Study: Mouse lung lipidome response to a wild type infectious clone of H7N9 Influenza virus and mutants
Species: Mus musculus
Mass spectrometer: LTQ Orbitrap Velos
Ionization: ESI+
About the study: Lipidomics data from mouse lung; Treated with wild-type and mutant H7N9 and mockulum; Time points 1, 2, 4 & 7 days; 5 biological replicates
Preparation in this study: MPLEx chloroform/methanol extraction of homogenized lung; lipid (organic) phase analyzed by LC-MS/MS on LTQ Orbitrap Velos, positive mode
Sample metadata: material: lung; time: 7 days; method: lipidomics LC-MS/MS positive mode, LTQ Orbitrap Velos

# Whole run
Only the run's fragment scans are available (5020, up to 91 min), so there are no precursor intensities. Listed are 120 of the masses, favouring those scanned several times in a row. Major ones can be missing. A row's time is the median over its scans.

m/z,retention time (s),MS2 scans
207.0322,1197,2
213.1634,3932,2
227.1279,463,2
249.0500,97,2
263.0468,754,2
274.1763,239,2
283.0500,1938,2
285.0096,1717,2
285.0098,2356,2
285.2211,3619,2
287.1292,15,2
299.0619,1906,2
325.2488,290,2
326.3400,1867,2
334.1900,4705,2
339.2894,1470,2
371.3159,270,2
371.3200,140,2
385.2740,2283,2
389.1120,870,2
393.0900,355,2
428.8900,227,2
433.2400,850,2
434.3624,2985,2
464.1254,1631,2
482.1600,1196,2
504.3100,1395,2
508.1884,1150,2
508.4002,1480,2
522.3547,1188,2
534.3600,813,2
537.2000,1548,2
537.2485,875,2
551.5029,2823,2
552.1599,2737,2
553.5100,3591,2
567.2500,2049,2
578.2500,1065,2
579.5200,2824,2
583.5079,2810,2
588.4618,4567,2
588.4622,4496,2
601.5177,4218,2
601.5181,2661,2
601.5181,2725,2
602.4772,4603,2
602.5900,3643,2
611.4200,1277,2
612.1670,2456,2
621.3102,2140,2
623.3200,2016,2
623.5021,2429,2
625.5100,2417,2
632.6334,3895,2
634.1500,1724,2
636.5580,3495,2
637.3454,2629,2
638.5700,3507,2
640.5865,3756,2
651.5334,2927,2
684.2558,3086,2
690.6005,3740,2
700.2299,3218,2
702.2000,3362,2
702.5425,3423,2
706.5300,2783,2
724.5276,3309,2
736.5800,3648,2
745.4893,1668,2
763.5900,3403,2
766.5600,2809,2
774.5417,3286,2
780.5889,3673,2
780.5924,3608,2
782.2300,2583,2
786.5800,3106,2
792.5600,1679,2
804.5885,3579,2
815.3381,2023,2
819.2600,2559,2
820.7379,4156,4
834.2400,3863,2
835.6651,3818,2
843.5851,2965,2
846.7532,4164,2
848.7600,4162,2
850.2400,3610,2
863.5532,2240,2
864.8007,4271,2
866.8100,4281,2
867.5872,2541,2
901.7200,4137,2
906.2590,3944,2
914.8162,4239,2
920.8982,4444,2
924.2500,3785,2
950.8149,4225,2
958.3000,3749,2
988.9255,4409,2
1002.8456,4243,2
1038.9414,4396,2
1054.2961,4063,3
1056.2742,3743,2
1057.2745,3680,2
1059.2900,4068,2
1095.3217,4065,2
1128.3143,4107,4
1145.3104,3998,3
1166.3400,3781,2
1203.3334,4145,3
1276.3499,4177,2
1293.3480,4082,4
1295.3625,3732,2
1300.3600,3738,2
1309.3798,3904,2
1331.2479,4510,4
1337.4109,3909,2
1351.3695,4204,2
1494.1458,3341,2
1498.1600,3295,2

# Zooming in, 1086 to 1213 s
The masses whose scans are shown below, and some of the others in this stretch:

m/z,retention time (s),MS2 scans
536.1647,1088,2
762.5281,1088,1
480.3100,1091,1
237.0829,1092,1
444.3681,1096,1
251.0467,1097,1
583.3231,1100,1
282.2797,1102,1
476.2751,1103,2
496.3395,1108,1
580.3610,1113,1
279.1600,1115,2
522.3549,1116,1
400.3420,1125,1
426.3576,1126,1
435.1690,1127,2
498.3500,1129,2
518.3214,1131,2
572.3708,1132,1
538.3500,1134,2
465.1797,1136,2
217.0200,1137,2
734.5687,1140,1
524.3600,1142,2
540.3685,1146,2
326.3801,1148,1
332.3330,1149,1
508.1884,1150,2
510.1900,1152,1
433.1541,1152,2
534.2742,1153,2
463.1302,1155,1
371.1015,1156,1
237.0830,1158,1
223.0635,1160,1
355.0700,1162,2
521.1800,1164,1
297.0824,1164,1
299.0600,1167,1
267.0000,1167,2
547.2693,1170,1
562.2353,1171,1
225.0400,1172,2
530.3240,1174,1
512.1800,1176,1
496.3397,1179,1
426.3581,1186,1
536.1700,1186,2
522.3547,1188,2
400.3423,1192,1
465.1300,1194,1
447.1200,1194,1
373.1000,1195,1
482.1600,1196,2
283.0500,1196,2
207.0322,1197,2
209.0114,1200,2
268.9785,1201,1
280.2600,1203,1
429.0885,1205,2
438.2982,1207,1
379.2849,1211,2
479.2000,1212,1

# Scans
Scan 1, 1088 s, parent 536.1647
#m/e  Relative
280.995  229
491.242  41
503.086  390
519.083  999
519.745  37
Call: Likely siloxane background ion. This scan alone may not settle the call.

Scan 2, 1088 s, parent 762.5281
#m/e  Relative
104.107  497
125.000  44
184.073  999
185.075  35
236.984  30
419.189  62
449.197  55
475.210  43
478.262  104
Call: C40H77NO10P+; most likely C40H76NO10P as [M+H]+. No structure assigned. Likely class: Glycerophospholipids.
Peaks: m/z 104.107 C5H14NO+ | m/z 125.000 C2H6O4P+ | m/z 184.073 C5H15NO4P+

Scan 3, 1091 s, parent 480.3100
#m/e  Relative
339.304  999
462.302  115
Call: Ion formula probably C23H47NO7P+. This scan alone may not settle the call.

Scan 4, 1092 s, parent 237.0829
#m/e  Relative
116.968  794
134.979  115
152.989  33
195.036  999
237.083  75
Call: Likely inorganic or metal-containing ion.

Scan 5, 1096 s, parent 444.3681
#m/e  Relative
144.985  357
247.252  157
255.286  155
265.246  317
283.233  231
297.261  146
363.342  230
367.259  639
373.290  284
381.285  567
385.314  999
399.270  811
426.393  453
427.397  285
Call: Ion formula probably C25H50NO5+. This scan alone may not settle the call.

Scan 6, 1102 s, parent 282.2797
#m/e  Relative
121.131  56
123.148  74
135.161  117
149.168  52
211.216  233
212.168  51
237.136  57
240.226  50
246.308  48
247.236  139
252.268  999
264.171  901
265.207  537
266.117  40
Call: Ion formula probably C18H36NO+. This scan alone may not settle the call. Some main peaks are unassigned, so the spectrum may be mixed.

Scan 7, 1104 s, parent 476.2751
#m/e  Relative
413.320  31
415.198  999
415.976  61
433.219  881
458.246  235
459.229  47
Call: Ion formula C21H44NNaO7P+; adduct and structure open. This scan alone may not settle the call. Some main peaks are unassigned, so the spectrum may be mixed.

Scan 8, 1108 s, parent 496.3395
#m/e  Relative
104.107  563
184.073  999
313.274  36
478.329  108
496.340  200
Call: Fragments are those of a lysophosphatidylcholine. Mass fits LPC 16:0, C24H50NO7P, as [M+H]+.
Peaks: m/z 104.107 C5H14NO+ | m/z 184.073 C5H15NO4P+ | m/z 478.329 C24H49NO6P+ loss of H2O | m/z 496.340 C24H51NO7P+ precursor

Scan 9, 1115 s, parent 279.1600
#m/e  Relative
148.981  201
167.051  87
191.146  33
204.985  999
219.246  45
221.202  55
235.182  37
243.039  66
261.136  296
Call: Ion formula C16H23O4+; adduct and structure open. This scan alone may not settle the call. Some main peaks are unassigned, so the spectrum may be mixed.

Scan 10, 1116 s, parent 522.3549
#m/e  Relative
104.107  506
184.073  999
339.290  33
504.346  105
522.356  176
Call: Level 3: LPC 18:1 | C26H52NO7P | [M+H]+.
Peaks: m/z 104.107 C5H14NO+ | m/z 184.073 C5H15NO4P+ | m/z 504.346 C26H51NO6P+ loss of H2O | m/z 522.356 C26H53NO7P+ precursor

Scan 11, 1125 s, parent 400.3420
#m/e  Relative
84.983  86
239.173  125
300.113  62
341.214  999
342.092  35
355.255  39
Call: Ion formula probably C23H46NO4+. Some main peaks are unassigned, so the spectrum may be mixed.

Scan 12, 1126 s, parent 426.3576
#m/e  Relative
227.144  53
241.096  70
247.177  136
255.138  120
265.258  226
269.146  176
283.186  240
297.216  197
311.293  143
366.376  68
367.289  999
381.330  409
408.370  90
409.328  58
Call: Ion formula probably C25H48NO4+. Some main peaks are unassigned, so the spectrum may be mixed.

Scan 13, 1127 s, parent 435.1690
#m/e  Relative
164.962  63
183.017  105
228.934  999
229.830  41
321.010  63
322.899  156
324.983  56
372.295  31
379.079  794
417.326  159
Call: Ion formula probably C19H33O7P2+. This scan alone may not settle the call. Some main peaks are unassigned, so the spectrum may be mixed.

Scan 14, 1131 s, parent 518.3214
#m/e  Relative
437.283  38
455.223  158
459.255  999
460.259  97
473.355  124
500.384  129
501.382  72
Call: Ion formula probably C24H50NNaO7P+. Some main peaks are unassigned, so the spectrum may be mixed.

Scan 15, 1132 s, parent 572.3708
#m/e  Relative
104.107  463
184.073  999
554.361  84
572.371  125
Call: LPC 22:4, C30H54NO7P, [M+H]+; lysophosphatidylcholine by its class-specific fragments. The chain is known only by its carbons and double bonds.
Peaks: m/z 104.107 C5H14NO+ | m/z 184.073 C5H15NO4P+ | m/z 554.361 C30H53NO6P+ loss of H2O | m/z 572.371 C30H55NO7P+ precursor

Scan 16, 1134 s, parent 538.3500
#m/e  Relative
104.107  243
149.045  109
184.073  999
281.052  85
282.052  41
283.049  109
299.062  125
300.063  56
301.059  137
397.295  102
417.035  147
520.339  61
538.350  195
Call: Probably LPC 18:1;O, C26H52NO8P, as [M+H]+.
Peaks: m/z 104.107 C5H14NO+ | m/z 149.045 C5H9O5+ | m/z 184.073 C5H15NO4P+ | m/z 397.295 C23H41O5+ | m/z 520.339 C26H51NO7P+ loss of H2O | m/z 538.350 C26H53NO8P+ precursor

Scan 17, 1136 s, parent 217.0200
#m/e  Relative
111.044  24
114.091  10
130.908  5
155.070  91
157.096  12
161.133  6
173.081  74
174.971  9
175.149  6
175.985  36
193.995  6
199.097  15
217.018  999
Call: No formula scored well. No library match.

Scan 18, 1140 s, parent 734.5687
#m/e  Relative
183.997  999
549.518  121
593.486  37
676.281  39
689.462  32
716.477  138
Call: Ion formula probably C40H81NO8P+. This scan alone may not settle the call. Some main peaks are unassigned, so the spectrum may be mixed.

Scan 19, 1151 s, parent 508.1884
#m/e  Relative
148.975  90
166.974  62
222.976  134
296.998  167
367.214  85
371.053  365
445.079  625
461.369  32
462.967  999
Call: Likely siloxane background ion. This scan alone may not settle the call.

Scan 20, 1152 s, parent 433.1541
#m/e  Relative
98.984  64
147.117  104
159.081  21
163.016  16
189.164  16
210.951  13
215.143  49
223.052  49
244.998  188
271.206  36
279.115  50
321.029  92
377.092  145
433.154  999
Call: Precursor loses C4H8 to 377.092. By mass alone: 147.117 C11H15+. No formula scored well. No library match.

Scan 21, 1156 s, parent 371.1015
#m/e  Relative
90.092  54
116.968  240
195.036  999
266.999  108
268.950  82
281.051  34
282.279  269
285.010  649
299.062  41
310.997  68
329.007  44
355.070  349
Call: Likely siloxane background ion.

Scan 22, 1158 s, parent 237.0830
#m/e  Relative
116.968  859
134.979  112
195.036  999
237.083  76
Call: Likely inorganic or metal-containing ion.

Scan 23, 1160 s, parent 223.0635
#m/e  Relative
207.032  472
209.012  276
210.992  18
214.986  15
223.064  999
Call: Likely siloxane background ion. This scan alone may not settle the call.

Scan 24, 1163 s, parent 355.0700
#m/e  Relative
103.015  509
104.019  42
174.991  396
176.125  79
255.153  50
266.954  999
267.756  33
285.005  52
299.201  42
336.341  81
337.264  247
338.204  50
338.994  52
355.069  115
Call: Likely siloxane background ion. This scan alone may not settle the call.

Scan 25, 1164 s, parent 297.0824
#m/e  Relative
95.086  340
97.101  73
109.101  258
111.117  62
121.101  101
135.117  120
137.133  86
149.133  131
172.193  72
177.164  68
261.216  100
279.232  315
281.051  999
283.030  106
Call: Likely siloxane background ion.

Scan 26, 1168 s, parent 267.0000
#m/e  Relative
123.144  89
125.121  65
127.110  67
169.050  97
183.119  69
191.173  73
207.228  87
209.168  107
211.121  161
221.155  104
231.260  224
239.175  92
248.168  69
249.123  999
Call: Likely inorganic or metal-containing ion. This scan alone may not settle the call.

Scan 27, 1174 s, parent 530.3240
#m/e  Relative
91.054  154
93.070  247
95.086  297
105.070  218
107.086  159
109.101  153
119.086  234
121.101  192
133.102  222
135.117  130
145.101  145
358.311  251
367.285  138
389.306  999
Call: [M+H]+ of LPE 22:4, C27H48NO7P (rule-based lipid annotation). Double-bond position and branching are not determined.
Peaks: m/z 91.054 C7H7+ | m/z 93.070 C7H9+ | m/z 95.086 C7H11+ | m/z 105.070 C8H9+ | m/z 107.086 C8H11+ | m/z 109.101 C8H13+ | m/z 119.086 C9H11+ | m/z 121.101 C9H13+ | m/z 133.102 C10H13+ | m/z 135.117 C10H15+ | m/z 145.101 C11H13+ | m/z 358.311 C24H40NO+ | m/z 367.285 C22H39O4+ | m/z 389.306 C25H41O3+

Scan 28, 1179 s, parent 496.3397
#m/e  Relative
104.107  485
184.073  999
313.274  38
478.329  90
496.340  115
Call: [M+H]+ of LPC 16:0, C24H50NO7P (rule-based lipid annotation). Branching and the place of the chain on the backbone are not determined.
Peaks: m/z 104.107 C5H14NO+ | m/z 184.073 C5H15NO4P+ | m/z 478.329 C24H49NO6P+ loss of H2O | m/z 496.340 C24H51NO7P+ precursor

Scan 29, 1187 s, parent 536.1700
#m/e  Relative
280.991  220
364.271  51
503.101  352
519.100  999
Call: Likely siloxane background ion. This scan alone may not settle the call.

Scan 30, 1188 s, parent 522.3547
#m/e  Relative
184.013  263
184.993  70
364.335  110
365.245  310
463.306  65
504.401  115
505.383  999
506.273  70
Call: Ion formula probably C26H53NO7P+. Some main peaks are unassigned, so the spectrum may be mixed.

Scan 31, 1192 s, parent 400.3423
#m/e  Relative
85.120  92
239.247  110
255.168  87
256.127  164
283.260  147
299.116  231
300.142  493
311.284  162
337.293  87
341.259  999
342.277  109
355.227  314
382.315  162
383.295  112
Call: Ion formula probably C23H46NO4+. This scan alone may not settle the call.

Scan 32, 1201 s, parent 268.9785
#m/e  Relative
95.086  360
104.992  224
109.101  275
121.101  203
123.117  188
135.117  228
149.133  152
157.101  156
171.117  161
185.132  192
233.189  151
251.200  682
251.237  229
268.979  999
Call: No formula scored well. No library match.

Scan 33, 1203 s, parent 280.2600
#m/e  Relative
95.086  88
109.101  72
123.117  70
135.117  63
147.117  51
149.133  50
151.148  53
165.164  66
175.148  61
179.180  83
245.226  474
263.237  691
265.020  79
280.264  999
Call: No formula scored well. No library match.

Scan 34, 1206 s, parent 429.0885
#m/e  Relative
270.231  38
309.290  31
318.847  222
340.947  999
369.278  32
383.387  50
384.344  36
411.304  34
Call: Likely siloxane background ion. This scan alone may not settle the call.

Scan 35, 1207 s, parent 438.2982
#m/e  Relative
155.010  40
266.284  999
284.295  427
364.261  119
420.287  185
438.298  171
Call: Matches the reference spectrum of LPE O-16:1: C21H44NO6P, ion [M+H]+. Double-bond position and branching are not determined.
Peaks: m/z 155.010 C3H8O5P+ | m/z 266.284 C18H36N+ | m/z 284.295 C18H38NO+ | m/z 364.261 C18H39NO4P+ loss of C3H6O2 | m/z 420.287 C21H43NO5P+ loss of H2O | m/z 438.298 C21H45NO6P+ precursor

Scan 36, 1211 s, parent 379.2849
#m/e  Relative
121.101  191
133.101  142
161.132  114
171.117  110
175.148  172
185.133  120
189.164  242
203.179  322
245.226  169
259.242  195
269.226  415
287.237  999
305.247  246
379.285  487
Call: C23H39O4+; most likely C23H38O4 as [M+H]+. No structure assigned. Likely class: Glycerolipids.
Peaks: m/z 121.101 C9H13+ | m/z 133.101 C10H13+ | m/z 161.132 C12H17+ | m/z 171.117 C13H15+ | m/z 175.148 C13H19+ | m/z 185.133 C14H17+ | m/z 189.164 C14H21+ | m/z 203.179 C15H23+ | m/z 245.226 C18H29+ | m/z 259.242 C19H31+ | m/z 269.226 C20H29+ | m/z 287.237 C20H31O+ loss of C3H8O3 | m/z 305.247 C20H33O2+ loss of C3H6O2 | m/z 379.285 C23H39O4+ precursor

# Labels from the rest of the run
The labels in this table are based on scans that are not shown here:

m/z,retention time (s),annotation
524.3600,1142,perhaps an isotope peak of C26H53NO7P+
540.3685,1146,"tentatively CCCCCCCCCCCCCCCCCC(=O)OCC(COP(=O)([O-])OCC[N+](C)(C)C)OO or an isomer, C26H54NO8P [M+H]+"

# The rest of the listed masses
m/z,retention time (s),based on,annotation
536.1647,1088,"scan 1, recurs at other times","probably a siloxane background ion (perhaps background, or a peak's tail)"
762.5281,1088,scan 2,probably C40H76NO10P [M+H]+
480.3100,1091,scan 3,tentatively C23H47NO7P+
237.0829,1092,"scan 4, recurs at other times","probably an inorganic or metal-containing ion (perhaps background, or a peak's tail)"
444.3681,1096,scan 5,tentatively C25H50NO5+
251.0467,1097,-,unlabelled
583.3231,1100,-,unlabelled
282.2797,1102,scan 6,tentatively C18H36NO+ (the spectrum may be mixed)
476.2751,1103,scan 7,probably C21H44NNaO7P+ (the spectrum may be mixed)
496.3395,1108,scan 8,"LPC 16:0, C24H50NO7P [M+H]+"
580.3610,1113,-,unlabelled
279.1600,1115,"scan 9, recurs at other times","probably C16H23O4+ (the spectrum may be mixed) (perhaps background, or a peak's tail)"
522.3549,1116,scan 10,"LPC 18:1, C26H52NO7P [M+H]+"
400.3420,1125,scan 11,tentatively C23H46NO4+ (the spectrum may be mixed)
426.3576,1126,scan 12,tentatively C25H48NO4+ (the spectrum may be mixed)
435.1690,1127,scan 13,tentatively C19H33O7P2+ (the spectrum may be mixed)
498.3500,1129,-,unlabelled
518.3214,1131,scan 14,tentatively C24H50NNaO7P+ (the spectrum may be mixed)
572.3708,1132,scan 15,"LPC 22:4, C30H54NO7P [M+H]+"
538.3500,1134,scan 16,"likely LPC 18:1;O, C26H52NO8P [M+H]+"
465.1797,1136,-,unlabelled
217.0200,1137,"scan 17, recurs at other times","unlabelled (perhaps background, or a peak's tail)"
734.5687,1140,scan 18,tentatively C40H81NO8P+ (the spectrum may be mixed)
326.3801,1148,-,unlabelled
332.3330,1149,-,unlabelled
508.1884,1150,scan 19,probably a siloxane background ion
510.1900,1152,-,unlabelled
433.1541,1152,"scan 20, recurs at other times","unlabelled (perhaps background, or a peak's tail)"
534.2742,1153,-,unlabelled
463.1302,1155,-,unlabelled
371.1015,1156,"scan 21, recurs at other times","probably a siloxane background ion (perhaps background, or a peak's tail)"
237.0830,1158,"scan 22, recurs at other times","probably an inorganic or metal-containing ion (perhaps background, or a peak's tail)"
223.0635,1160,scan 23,probably a siloxane background ion
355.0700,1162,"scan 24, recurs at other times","probably a siloxane background ion (perhaps background, or a peak's tail)"
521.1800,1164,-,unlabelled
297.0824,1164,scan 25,probably a siloxane background ion
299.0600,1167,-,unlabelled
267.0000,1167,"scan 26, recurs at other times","probably an inorganic or metal-containing ion (perhaps background, or a peak's tail)"
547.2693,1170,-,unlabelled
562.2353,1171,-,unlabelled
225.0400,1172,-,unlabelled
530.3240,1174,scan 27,"LPE 22:4, C27H48NO7P [M+H]+"
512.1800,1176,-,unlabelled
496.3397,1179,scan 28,"LPC 16:0, C24H50NO7P [M+H]+"
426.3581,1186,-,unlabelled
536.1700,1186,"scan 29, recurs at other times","probably a siloxane background ion (perhaps background, or a peak's tail)"
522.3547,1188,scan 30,tentatively C26H53NO7P+ (the spectrum may be mixed)
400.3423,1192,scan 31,tentatively C23H46NO4+
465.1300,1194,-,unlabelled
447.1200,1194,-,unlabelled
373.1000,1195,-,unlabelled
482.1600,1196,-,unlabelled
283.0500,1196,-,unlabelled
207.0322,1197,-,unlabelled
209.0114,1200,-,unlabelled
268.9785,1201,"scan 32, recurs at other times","unlabelled (perhaps background, or a peak's tail)"
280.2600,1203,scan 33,unlabelled
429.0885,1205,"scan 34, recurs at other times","probably a siloxane background ion (perhaps background, or a peak's tail)"
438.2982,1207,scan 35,"putatively LPE O-16:1, C21H44NO6P [M+H]+"
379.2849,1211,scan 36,probably C23H38O4 [M+H]+
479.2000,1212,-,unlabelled